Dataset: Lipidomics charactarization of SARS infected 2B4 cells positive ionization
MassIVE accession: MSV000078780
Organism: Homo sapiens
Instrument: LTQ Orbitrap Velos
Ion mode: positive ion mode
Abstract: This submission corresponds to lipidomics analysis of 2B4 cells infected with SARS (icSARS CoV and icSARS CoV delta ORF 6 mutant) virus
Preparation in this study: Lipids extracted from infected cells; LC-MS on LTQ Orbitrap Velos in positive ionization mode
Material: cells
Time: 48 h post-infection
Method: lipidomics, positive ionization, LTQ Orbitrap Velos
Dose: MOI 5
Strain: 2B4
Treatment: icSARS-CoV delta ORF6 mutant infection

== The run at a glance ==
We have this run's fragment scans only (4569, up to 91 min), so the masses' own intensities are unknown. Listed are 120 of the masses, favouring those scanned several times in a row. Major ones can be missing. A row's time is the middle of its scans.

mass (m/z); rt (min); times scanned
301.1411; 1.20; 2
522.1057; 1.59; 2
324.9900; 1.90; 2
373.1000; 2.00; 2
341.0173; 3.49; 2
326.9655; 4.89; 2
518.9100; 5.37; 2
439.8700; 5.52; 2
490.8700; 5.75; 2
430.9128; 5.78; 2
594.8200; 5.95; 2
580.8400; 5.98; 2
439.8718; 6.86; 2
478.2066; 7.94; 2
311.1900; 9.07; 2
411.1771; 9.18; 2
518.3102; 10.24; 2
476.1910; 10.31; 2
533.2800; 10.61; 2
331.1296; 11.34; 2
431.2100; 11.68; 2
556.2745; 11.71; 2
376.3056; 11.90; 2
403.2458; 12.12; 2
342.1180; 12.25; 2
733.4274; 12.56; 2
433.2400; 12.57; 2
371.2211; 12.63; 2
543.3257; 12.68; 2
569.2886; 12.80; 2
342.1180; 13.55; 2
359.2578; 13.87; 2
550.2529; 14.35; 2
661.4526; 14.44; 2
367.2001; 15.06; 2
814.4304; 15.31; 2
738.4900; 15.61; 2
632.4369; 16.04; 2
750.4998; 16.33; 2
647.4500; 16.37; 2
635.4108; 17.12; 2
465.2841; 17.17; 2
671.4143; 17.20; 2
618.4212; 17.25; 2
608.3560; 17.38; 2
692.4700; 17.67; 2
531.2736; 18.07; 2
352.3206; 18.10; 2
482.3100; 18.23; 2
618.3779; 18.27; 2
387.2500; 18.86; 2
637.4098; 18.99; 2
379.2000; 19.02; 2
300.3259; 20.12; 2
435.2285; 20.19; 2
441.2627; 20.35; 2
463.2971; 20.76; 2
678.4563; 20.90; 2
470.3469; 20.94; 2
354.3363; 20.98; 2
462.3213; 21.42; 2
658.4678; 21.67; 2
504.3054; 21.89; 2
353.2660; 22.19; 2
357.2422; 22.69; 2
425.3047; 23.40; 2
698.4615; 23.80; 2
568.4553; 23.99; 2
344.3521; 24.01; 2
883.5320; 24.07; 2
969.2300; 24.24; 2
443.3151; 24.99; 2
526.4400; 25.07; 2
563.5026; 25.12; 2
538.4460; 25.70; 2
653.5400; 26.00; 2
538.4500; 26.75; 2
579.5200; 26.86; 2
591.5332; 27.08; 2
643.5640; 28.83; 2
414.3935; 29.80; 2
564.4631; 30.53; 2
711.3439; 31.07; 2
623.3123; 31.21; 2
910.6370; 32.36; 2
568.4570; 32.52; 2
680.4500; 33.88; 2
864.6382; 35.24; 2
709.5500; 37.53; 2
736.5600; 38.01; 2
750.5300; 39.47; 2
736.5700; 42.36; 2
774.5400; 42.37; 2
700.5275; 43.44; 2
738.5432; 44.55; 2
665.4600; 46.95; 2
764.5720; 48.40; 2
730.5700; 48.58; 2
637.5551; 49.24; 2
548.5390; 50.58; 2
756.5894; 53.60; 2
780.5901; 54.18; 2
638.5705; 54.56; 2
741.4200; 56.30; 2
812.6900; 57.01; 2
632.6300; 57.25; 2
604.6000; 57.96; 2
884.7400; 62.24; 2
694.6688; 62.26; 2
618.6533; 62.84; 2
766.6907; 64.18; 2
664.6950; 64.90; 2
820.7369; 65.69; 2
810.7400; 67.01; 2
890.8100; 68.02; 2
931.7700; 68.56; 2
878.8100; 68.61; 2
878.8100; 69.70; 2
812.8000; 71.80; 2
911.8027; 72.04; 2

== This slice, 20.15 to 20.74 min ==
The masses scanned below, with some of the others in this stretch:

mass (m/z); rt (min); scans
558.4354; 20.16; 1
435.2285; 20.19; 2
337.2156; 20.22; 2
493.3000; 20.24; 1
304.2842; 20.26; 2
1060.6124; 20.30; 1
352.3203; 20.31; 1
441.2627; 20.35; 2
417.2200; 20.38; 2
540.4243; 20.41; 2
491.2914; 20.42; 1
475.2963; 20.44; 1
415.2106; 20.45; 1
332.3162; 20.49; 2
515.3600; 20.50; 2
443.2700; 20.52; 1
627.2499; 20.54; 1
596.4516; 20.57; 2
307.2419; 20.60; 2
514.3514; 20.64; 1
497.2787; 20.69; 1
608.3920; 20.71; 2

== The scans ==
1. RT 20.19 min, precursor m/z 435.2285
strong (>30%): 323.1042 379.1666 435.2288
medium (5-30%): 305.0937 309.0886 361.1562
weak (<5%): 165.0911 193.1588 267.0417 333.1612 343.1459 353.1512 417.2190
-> Mass differences fit C4H8 to 379.1666. Candidate ion formulas, none certain: C24H36O5P+, score 0.46. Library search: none.

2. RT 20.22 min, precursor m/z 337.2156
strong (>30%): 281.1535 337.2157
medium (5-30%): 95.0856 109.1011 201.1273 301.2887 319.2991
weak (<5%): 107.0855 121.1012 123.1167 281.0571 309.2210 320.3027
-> Mass differences fit C4H8 to 281.1535. Candidate ion formulas, none certain: C23H29O2+, score 0.86. If C23H29O2+: assigned ions: 281.1535 C19H21O2+, 201.1273 C14H17O+, 123.1167 C9H15+, 109.1011 C8H13+, 107.0855 C8H11+, 95.0856 C7H11+. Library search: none.

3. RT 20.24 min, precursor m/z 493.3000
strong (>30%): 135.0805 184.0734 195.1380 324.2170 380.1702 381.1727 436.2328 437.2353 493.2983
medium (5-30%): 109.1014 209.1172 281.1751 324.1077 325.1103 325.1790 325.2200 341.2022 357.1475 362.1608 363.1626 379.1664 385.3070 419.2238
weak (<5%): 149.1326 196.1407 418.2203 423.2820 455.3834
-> Low-mass fragments fit 149.1326 C11H17+, 135.0805 C9H11O+, 109.1014 C8H13+. No confident formula. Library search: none.

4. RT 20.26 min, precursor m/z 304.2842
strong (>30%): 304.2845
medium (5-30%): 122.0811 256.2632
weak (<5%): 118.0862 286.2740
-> [M+H]+ of C17H37NO3; a weak lead is N,N-bis(2-hydroxyethyl)tridecan-1-amine oxide, CCCCCCCCCCCCC[N+]([O-])(CCO)CCO or something close to it. Likely class: Organonitrogen compounds.
Structure candidates for C17H37NO3 [M+H]+, most likely first:
N,N-bis(2-hydroxyethyl)tridecan-1-amine oxide, CCCCCCCCCCCCC[N+]([O-])(CCO)CCO: 0.39
something else: 0.61
Assigned peaks:
m/z 118.0862 C5H12NO2+
m/z 122.0811 C4H12NO3+
m/z 256.2632 C16H34NO+
m/z 286.2740 C17H36NO2+
m/z 304.2845 C17H38NO3+ (precursor)

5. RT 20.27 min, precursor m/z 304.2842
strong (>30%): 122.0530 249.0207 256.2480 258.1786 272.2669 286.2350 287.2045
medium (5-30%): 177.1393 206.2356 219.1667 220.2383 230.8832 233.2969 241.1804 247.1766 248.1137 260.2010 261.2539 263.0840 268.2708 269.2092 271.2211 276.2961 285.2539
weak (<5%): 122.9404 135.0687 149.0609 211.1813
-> Composition C17H38NO3+; not identified further. A better scan would help confirm this. Much of the strong signal is not assigned to this ion.

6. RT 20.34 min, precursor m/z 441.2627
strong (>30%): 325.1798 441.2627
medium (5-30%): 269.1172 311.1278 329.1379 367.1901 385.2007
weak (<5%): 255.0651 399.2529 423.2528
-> Composition C27H37O5+; not identified further.
Assigned peaks:
m/z 269.1172 C17H17O3+
m/z 311.1278 C19H19O4+
m/z 325.1798 C21H25O3+
m/z 329.1379 C19H21O5+
m/z 367.1901 C23H27O4+
m/z 385.2007 C23H29O5+
m/z 423.2528 C27H35O4+
m/z 441.2627 C27H37O5+ (precursor)

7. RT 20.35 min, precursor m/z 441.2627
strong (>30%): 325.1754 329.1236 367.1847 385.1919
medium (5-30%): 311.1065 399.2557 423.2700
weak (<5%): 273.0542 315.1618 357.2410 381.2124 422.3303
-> Composition C27H37O5+; not identified further. A better scan would help confirm this. Much of the strong signal is not assigned to this ion.

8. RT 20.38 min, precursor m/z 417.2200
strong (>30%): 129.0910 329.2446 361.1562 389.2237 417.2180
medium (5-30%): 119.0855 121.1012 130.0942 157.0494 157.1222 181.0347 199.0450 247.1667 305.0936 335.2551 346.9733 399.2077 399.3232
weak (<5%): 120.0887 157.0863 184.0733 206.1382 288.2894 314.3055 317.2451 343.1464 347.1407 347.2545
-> Low-mass fragments fit 157.1222 C9H17O2+, 129.0910 C7H13O2+, 121.1012 C9H13+, 119.0855 C9H11+. No confident formula. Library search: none.

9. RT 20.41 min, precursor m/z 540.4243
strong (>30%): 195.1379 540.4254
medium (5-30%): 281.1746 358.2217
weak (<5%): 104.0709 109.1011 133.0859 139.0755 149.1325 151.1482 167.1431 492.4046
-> Tentative composition C31H58NO6+.
Assigned peaks:
m/z 109.1011 C8H13+
m/z 139.0755 C8H11O2+
m/z 149.1325 C11H17+
m/z 151.1482 C11H19+
m/z 195.1379 C12H19O2+
m/z 281.1746 C16H25O4+
m/z 358.2217 C18H32NO6+
m/z 492.4046 C30H54NO4+
m/z 540.4254 C31H58NO6+ (precursor)

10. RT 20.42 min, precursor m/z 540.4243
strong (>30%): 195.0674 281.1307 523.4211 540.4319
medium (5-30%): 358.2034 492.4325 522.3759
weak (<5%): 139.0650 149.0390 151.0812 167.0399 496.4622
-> Tentative composition C31H58NO6+. A better scan would help confirm this.

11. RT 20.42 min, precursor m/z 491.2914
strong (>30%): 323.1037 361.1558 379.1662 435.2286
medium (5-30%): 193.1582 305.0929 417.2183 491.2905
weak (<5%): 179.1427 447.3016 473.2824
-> Likely formula C28H43O5P ([M+H]+, ion C28H44O5P+).
Assigned peaks:
m/z 193.1582 C13H21O+
m/z 305.0929 C16H18O4P+
m/z 323.1037 C16H20O5P+
m/z 361.1558 C20H26O4P+
m/z 379.1662 C20H28O5P+
m/z 417.2183 C24H34O4P+
m/z 435.2286 C24H36O5P+
m/z 491.2905 C28H44O5P+ (precursor)

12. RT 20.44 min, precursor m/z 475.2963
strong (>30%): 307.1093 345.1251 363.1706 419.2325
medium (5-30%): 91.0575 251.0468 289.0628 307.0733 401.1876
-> Likely formula C28H43O4P ([M+H]+, ion C28H44O4P+).
Structure candidates for C28H43O4P [M+H]+, most likely first:
bis(2,4-ditert-butylphenyl) hydrogen phosphate, CC(C)(C)c1ccc(OP(=O)(O)Oc2ccc(C(C)(C)C)cc2C(C)(C)C)c(C(C)(C)C)c1: 0.34
something else: 0.66
Assigned peaks:
m/z 251.0468 C12H12O4P+
m/z 307.1093 C16H20O4P+
m/z 363.1706 C20H28O4P+
m/z 419.2325 C24H36O4P+

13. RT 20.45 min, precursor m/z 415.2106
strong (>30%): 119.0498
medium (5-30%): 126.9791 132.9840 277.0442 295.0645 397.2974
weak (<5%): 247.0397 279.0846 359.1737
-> Tentative composition C24H31O6+.
Structure candidates for C24H30O6 [M+H]+, most likely first:
Cc1cccc(C(=O)OOC(C)(C)CCC(C)(C)OOC(=O)c2cccc(C)c2)c1: 0.14
something else: 0.86
Assigned peaks:
m/z 119.0498 C8H7O+

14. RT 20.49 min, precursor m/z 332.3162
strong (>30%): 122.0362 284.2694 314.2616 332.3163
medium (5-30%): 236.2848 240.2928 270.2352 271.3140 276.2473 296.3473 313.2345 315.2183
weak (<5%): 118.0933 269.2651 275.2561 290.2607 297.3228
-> Tentative composition C19H42NO3+. A better scan would help confirm this.

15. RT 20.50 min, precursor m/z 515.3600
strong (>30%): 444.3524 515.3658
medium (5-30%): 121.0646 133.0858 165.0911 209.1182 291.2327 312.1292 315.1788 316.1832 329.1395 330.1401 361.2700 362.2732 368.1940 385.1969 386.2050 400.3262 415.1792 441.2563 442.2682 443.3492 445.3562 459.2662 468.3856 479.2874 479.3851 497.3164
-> Low-mass fragments fit 133.0858 C6H13O3+, 121.0646 C8H9O+. No confident formula. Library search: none.

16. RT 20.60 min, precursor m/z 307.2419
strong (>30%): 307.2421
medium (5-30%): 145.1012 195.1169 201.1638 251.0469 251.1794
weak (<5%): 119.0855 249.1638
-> Mass differences fit C4H8 to 251.1794. Low-mass fragments fit 145.1012 C11H13+. No confident formula. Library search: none.

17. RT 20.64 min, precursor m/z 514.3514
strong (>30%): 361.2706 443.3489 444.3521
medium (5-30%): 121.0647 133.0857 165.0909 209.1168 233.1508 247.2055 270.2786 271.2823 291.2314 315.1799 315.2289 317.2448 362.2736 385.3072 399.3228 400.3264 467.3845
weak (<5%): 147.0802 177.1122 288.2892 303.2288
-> Likely formula C31H44O5 ([M+NH4]+, ion C31H48NO5+).

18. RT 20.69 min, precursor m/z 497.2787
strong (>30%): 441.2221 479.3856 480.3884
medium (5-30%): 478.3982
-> Composition C28H43NaO4P+; not identified further. Another ion of the same compound would help confirm this. Much of the strong signal is not assigned to this ion.

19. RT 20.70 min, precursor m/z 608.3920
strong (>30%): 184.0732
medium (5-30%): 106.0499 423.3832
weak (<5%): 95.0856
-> Tentative composition C30H59NO9P+.
Assigned peaks:
m/z 106.0499 C3H8NO3+
m/z 184.0732 C5H15NO4P+
m/z 423.3832 C27H51O3+

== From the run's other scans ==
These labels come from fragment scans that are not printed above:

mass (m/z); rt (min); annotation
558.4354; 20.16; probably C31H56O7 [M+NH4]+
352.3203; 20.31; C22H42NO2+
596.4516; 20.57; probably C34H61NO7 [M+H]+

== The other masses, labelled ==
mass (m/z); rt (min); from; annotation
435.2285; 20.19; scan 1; unassigned
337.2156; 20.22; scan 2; unassigned
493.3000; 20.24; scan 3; unassigned
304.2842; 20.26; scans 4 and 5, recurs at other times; tentatively N,N-bis(2-hydroxyethyl)tridecan-1-amine oxide or an isomer, C17H37NO3 [M+H]+, usually a lab contaminant (perhaps background, or a peak's tail)
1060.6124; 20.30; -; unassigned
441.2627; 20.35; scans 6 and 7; C27H37O5+
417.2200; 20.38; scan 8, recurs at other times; unassigned (perhaps background, or a peak's tail)
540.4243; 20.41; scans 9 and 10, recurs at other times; tentatively C31H58NO6+ (perhaps background, or a peak's tail)
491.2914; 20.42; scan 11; probably C28H43O5P [M+H]+
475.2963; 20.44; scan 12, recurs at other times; probably C28H43O4P [M+H]+ (perhaps background, or a peak's tail)
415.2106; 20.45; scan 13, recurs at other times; tentatively C24H31O6+ (perhaps background, or a peak's tail)
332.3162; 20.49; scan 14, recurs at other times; tentatively C19H42NO3+ (perhaps background, or a peak's tail)
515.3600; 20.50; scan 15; unassigned
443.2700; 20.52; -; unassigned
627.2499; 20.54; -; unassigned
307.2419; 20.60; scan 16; unassigned
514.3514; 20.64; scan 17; probably C31H44O5 [M+NH4]+
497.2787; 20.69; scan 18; probably C28H43NaO4P+ (the spectrum may be mixed)
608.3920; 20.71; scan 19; tentatively C30H59NO9P+